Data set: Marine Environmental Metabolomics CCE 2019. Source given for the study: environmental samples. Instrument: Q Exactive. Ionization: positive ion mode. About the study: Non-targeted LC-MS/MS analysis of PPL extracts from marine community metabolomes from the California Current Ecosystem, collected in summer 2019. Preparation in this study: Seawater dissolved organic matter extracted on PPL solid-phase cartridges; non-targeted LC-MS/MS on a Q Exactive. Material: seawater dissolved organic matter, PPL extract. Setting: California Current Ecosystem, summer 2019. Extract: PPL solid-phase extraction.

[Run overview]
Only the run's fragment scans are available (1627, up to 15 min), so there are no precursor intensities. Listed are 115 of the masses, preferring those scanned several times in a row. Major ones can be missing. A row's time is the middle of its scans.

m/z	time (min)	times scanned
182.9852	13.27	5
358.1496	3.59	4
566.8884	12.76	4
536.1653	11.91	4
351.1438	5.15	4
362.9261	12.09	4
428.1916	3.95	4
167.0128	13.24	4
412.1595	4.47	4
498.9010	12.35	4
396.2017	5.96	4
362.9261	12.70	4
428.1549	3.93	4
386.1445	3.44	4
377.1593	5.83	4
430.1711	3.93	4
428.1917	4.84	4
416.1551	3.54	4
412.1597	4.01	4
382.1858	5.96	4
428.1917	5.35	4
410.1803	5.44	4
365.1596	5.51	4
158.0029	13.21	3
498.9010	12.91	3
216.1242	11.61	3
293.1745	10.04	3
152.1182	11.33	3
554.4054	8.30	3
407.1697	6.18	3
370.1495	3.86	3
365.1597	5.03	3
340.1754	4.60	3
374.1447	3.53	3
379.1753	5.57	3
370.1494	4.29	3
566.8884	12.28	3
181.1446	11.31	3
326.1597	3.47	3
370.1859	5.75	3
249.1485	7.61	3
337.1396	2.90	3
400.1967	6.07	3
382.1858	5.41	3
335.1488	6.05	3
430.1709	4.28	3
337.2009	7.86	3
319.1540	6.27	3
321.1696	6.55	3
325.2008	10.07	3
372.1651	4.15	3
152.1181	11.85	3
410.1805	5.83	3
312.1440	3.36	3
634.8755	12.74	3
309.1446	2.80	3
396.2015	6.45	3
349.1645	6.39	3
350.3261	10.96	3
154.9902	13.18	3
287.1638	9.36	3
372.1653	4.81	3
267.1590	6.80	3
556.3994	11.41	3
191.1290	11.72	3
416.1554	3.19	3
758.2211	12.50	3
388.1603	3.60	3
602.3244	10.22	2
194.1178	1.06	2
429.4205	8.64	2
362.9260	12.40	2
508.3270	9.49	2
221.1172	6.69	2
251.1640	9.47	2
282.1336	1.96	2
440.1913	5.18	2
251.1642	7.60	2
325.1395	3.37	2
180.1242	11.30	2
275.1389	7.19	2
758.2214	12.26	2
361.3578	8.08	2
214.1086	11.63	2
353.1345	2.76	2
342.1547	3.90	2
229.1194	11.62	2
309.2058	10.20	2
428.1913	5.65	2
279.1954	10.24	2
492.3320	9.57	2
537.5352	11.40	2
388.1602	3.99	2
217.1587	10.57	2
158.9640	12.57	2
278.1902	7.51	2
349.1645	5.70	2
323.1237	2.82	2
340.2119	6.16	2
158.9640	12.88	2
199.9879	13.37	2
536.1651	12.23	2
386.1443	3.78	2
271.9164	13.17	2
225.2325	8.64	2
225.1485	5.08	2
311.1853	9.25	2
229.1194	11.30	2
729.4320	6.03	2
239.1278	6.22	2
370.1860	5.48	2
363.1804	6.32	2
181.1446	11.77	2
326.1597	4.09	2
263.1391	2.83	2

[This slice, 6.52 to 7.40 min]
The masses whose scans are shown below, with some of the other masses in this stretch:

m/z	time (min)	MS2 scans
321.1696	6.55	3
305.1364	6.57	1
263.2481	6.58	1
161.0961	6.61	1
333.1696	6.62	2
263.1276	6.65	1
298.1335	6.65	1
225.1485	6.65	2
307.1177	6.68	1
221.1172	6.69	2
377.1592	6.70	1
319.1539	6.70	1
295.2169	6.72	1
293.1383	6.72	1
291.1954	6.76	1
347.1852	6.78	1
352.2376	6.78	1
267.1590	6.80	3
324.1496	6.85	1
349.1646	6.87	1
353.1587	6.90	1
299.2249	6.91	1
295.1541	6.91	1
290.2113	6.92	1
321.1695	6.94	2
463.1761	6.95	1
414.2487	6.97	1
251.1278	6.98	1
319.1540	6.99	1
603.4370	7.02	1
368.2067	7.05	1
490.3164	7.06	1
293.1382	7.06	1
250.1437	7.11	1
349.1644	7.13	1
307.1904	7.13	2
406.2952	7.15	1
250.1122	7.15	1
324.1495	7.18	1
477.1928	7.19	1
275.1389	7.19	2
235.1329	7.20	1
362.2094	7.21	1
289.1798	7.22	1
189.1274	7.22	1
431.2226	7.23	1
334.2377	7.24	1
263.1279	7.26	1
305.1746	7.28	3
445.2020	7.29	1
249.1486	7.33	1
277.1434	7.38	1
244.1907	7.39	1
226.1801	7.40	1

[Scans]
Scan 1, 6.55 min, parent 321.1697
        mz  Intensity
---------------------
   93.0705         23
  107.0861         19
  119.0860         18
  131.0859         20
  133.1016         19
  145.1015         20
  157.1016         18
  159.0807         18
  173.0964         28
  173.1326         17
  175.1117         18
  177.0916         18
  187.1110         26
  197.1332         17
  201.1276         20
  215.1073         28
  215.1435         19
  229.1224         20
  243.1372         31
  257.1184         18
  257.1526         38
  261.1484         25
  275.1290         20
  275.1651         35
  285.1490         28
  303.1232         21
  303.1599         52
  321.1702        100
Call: Neutral losses: H2O to 303.1599, 2 H2O to 285.1490, CH2O2 to 275.1651, C2H4O2 to 261.1484. Peaks explained: 303.1599 C18H23O4+, 285.1490 C18H21O3+, 275.1651 C17H23O3+. C18H25O5+; most likely C18H24O5 as [M+H]+. No structure assigned.

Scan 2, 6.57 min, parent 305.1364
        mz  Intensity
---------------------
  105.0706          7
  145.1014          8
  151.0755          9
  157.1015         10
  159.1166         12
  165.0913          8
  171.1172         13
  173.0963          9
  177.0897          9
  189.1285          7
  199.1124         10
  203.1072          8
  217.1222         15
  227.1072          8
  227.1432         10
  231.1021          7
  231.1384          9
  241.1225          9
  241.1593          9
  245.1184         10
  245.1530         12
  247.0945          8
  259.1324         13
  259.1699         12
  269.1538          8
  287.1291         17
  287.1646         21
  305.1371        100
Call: Neutral losses: CH2O2 to 259.1324. Ion formula probably C15H22NaO5+.

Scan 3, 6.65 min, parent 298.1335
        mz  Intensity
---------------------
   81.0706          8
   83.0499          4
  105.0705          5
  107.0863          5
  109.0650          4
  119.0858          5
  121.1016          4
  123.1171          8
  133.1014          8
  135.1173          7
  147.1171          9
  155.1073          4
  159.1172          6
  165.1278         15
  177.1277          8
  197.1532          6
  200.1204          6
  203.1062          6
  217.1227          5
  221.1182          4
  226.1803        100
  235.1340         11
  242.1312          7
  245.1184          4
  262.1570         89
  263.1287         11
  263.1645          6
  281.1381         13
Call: Neutral losses: HCl to 262.1570. Small ions: 165.1278 C11H17O+, 147.1171 C11H15+, 133.1014 C10H13+, 123.1171 C9H15+, 81.0706 C6H9+. No formula scored well. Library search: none.

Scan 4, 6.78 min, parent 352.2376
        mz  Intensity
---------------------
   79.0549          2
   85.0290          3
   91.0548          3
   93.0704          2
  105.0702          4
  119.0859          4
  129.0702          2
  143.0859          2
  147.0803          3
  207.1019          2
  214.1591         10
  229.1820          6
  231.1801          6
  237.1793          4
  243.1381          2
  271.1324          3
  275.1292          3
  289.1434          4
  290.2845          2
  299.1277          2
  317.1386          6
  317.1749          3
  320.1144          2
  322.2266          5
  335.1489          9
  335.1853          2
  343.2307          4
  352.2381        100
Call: Small ions: 119.0859 C9H11+, 105.0702 C8H9+, 91.0548 C7H7+, 85.0290 C4H5O2+, 79.0549 C6H7+. No formula scored well. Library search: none.

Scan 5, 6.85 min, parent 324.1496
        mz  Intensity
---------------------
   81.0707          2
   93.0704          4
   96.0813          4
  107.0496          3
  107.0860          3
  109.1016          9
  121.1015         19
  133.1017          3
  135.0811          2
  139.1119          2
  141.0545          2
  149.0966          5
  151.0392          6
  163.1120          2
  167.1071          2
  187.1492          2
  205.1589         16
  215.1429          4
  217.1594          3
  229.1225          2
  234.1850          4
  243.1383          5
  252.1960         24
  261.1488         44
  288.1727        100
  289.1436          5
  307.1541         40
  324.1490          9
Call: Small ions: 149.0966 C10H13O+, 121.1015 C9H13+, 109.1016 C8H13+. No formula scored well. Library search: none.

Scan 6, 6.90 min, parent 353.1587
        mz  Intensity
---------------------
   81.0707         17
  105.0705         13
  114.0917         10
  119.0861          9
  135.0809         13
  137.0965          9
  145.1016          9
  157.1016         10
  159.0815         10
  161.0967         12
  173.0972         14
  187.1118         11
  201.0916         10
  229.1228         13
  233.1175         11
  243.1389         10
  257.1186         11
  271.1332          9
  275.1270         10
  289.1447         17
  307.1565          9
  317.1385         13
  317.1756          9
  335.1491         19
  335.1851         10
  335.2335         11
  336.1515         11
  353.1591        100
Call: Neutral losses: H2O to 335.1491, 2 H2O to 317.1385, CH2O2 + H2O to 289.1447. Peaks explained: 335.1491 C18H23O6+, 289.1447 C17H21O4+, 229.1228 C15H17O2+, 173.0972 C12H13O+, 135.0809 C9H11O+, 81.0707 C6H9+. Ion formula probably C18H25O7+.

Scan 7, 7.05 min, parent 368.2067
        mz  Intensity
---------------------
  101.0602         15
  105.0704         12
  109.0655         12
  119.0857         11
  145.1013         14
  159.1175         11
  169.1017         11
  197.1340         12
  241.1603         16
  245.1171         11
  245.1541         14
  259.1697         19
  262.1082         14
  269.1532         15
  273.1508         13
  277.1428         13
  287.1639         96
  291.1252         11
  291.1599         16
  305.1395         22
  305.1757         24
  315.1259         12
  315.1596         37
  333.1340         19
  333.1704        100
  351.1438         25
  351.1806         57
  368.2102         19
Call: C19H30NO6+; most likely C19H26O6 as [M+NH4]+. No structure assigned.

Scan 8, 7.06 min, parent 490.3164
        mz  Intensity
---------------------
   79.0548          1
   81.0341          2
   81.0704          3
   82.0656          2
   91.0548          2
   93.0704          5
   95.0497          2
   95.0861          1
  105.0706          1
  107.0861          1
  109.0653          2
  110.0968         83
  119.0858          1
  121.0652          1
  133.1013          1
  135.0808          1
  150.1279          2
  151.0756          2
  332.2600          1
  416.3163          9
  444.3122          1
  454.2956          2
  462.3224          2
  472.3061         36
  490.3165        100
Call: Fragment formulas: 472.3061 C28H42NO5+, 110.0968 C7H12N+. Ion formula C28H44NO6+; adduct and structure open.

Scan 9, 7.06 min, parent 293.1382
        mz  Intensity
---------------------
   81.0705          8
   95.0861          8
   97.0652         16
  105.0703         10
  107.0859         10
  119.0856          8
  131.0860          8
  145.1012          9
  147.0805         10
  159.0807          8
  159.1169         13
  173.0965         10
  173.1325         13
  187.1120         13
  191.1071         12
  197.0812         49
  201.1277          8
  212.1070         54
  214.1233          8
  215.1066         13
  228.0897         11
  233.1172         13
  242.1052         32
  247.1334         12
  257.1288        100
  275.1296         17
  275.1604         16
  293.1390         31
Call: Neutral losses: H2O to 275.1296, CH2O2 to 247.1334, C2H4O2 to 233.1172. Peaks explained: 275.1296 C16H19O4+, 197.0812 C10H13O4+, 97.0652 C6H9O+. Ion formula C16H21O5+; adduct and structure open.

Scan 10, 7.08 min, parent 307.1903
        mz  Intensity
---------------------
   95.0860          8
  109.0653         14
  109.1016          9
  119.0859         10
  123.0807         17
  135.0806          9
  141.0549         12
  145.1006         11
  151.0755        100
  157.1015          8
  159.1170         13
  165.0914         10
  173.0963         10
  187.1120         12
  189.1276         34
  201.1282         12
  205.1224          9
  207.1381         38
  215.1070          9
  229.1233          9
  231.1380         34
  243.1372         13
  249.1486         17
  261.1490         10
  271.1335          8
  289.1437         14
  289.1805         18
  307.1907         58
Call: Ion formula C18H27O4+; adduct and structure open.

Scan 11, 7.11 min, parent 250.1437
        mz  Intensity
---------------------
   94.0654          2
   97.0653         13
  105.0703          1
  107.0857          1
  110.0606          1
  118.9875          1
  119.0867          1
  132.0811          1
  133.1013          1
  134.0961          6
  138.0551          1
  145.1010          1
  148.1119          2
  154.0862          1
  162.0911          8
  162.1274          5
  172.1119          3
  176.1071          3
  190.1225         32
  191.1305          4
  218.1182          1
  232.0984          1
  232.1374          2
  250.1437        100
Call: Ion formula C14H20NO3+; adduct and structure open.

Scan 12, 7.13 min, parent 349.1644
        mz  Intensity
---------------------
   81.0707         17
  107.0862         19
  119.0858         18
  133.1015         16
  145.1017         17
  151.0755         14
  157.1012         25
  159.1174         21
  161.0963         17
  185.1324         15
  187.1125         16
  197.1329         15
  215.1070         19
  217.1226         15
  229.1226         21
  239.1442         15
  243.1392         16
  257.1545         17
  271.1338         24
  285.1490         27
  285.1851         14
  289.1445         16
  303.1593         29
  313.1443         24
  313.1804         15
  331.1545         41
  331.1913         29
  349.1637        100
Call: Neutral losses: H2O to 331.1545, 2 H2O to 313.1443, CH2O2 to 303.1593, CH2O2 + H2O to 285.1490. Assigned product ions: 331.1545 C19H23O5+, 303.1593 C18H23O4+, 285.1490 C18H21O3+, 157.1012 C12H13+. C19H25O6+; most likely C19H24O6 as [M+H]+. No structure assigned.

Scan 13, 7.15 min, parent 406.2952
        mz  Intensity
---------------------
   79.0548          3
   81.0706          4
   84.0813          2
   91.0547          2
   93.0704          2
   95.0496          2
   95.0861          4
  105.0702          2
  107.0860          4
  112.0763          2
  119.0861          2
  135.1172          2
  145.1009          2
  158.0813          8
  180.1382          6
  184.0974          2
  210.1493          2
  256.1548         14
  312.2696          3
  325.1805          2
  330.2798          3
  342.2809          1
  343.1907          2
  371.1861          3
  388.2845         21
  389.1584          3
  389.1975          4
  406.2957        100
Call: Fragments: 388.2845 C24H38NO3+, 256.1548 C13H22NO4+. Ion formula C24H40NO4+; adduct and structure open.

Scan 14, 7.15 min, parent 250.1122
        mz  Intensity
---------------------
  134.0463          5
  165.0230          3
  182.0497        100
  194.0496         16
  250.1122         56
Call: Neutral losses: C4H8 to 194.0496, C5H8 to 182.0497. Tentatively N-(3-methylbut-2-enyl)-2-methylsulfanyl-7H-purin-6-amine, CSc1nc(NCC=C(C)C)c2[nH]cnc2n1 (C11H15N5S, [M+H]+).
Structure candidates for C11H15N5S [M+H]+, most likely first:
N-(3-methylbut-2-enyl)-2-methylsulfanyl-7H-purin-6-amine, CSc1nc(NCC=C(C)C)c2[nH]cnc2n1: 0.61
something else: 0.39

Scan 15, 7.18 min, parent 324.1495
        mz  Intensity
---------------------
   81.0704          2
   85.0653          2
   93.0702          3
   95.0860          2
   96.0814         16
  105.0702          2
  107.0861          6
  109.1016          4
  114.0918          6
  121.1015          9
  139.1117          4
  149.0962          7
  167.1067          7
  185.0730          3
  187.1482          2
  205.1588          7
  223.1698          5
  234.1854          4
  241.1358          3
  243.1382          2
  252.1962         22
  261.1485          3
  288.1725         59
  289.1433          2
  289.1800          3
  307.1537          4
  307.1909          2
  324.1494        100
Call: Small ions: 121.1015 C9H13+, 114.0918 C6H12NO+, 109.1016 C8H13+, 107.0861 C8H11+, 96.0814 C6H10N+. No formula scored well. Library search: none.

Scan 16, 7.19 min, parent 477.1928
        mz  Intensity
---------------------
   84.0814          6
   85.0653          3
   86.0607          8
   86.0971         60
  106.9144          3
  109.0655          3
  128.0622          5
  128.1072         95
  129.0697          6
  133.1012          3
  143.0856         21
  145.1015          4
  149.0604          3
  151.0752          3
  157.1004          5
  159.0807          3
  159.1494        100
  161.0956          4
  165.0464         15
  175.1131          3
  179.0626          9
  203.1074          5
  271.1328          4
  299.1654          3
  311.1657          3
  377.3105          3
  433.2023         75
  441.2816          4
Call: Small ions: 159.1494 C8H19N2O+, 143.0856 C11H11+, 128.1072 C7H14NO+, 86.0971 C5H12N+, 86.0607 C4H8NO+. No formula scored well. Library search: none.

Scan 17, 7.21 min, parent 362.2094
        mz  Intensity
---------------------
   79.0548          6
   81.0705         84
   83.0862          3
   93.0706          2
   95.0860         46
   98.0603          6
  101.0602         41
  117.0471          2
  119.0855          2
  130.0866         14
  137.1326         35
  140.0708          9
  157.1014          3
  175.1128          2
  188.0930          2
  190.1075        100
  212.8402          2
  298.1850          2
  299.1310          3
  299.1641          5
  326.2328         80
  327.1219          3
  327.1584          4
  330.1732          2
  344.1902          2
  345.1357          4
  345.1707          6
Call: Neutral losses: HCl to 326.2328. Small ions: 137.1326 C10H17+, 130.0866 C6H12NO2+, 101.0602 C5H9O2+, 95.0860 C7H11+, 81.0705 C6H9+. No formula scored well. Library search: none.

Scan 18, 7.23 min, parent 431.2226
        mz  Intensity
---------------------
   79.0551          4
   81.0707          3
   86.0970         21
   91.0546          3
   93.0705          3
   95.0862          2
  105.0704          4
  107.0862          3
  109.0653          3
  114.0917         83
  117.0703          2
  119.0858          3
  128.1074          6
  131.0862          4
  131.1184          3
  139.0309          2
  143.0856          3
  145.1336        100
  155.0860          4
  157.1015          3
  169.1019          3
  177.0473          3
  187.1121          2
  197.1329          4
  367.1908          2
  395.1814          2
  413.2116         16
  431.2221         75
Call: Small ions: 145.1336 C7H17N2O+, 128.1074 C7H14NO+, 114.0917 C6H12NO+, 86.0970 C5H12N+. Candidate ion formulas, none certain: C16H35N2O11+, score 0.20. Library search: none.

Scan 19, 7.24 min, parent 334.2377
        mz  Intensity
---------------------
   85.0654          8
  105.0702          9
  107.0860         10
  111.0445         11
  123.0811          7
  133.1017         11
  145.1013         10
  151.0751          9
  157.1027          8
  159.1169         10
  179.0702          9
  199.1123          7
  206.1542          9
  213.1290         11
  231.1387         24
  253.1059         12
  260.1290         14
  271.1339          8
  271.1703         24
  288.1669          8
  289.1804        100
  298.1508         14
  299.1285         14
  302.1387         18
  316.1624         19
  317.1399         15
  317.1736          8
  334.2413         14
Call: Assigned ions: 289.1804 C18H25O3+, 231.1387 C15H19O2+. Ion formula C20H32NO3+; adduct and structure open.

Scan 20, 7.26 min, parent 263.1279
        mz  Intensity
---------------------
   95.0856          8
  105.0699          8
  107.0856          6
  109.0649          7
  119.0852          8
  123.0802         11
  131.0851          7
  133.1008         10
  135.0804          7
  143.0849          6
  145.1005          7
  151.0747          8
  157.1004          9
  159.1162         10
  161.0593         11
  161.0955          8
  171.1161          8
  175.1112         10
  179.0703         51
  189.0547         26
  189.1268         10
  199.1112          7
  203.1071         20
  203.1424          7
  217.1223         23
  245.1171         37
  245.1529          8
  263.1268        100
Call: Neutral losses: H2O to 245.1171, CH2O2 to 217.1223, C2H4O2 to 203.1071, C5H8O4 to 131.0851. Small ions: 109.0649 C7H9O+, 107.0856 C8H11+, 105.0699 C8H9+, 95.0856 C7H11+. Candidate ion formulas, none certain: C15H19O4+, score 0.86. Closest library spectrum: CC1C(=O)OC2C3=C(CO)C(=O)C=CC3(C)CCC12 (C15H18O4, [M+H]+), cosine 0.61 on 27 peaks; too weak to name it.

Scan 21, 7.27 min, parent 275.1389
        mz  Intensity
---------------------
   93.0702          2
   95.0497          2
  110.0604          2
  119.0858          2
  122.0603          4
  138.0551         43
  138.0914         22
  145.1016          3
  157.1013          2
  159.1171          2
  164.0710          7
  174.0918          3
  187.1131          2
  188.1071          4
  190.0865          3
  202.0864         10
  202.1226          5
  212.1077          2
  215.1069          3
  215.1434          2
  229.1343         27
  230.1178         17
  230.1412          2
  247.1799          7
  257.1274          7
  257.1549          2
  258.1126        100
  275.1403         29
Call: Assigned ions: 258.1126 C15H16NO3+, 138.0551 C7H8NO2+. C15H19N2O3+; most likely C15H18N2O3 as [M+H]+. No structure assigned.

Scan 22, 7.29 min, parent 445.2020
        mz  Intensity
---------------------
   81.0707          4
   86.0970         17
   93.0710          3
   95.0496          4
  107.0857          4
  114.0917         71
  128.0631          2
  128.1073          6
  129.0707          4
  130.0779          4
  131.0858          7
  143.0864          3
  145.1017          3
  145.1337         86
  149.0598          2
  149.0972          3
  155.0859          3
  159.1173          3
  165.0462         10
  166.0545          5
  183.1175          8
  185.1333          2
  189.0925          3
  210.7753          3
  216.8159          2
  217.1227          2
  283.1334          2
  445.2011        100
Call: Small ions: 145.1337 C7H17N2O+, 131.0858 C10H11+, 128.1073 C7H14NO+, 114.0917 C6H12NO+, 86.0970 C5H12N+. No formula scored well. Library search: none.

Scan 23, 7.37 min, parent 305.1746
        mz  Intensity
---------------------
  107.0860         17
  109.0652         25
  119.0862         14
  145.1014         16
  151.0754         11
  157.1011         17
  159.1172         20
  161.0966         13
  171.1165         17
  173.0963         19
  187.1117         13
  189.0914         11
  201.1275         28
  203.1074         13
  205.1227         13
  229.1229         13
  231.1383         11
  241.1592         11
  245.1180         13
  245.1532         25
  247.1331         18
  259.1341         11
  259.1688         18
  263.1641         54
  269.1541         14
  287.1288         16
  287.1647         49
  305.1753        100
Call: Neutral losses: H2O to 287.1647, C2H2O to 263.1641, C2H4O2 to 245.1532, C6H10O4 to 159.1172. Ion formula C18H25O4+; adduct and structure open. A better scan would help confirm this.

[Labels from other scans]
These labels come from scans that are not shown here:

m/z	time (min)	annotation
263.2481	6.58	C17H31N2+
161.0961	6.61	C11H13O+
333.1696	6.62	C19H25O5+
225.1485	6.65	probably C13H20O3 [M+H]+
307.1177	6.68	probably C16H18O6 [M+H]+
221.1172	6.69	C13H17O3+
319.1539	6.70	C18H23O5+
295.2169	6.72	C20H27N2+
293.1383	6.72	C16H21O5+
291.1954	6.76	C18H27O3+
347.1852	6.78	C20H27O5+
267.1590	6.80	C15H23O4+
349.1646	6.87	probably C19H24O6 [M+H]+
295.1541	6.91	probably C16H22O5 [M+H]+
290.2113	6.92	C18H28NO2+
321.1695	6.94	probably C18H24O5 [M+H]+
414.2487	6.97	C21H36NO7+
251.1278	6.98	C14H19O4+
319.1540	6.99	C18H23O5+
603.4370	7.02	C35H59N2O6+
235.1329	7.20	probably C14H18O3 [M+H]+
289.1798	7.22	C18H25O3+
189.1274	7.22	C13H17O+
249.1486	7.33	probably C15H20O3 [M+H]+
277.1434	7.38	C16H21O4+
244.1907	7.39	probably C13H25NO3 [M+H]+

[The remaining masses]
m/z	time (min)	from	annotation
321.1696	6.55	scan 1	probably C18H24O5 [M+H]+
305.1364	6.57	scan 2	tentatively C15H22NaO5+
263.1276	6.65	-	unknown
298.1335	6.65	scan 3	unknown
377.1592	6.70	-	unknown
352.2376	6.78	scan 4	unknown
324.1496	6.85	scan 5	unknown
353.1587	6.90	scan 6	tentatively C18H25O7+
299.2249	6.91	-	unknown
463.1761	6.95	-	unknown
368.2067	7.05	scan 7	probably C19H26O6 [M+NH4]+
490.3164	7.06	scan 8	C28H44NO6+
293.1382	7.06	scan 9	probably C16H21O5+
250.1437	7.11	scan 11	C14H20NO3+
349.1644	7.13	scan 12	probably C19H24O6 [M+H]+
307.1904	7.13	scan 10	C18H27O4+
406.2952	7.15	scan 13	C24H40NO4+
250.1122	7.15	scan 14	tentatively N-(3-methylbut-2-enyl)-2-methylsulfanyl-7H-purin-6-amine, C11H15N5S [M+H]+
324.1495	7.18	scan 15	unknown
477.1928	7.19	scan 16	unknown
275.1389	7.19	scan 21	probably C15H18N2O3 [M+H]+
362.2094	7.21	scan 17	unknown
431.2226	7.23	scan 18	unknown
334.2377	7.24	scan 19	C20H32NO3+
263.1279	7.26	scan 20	unknown
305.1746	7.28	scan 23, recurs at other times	probably C18H25O4+ (perhaps background, or a peak's tail)
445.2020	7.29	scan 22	unknown
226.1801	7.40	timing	probably [M+H-H2O]+ of the molecule that gives 244.1907 (C13H25NO3)

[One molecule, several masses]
- At 7.39 min, 2 masses probably come from one molecule, C13H25NO3: 244.1907 [M+H]+ and 226.1801 [M+H-H2O]+.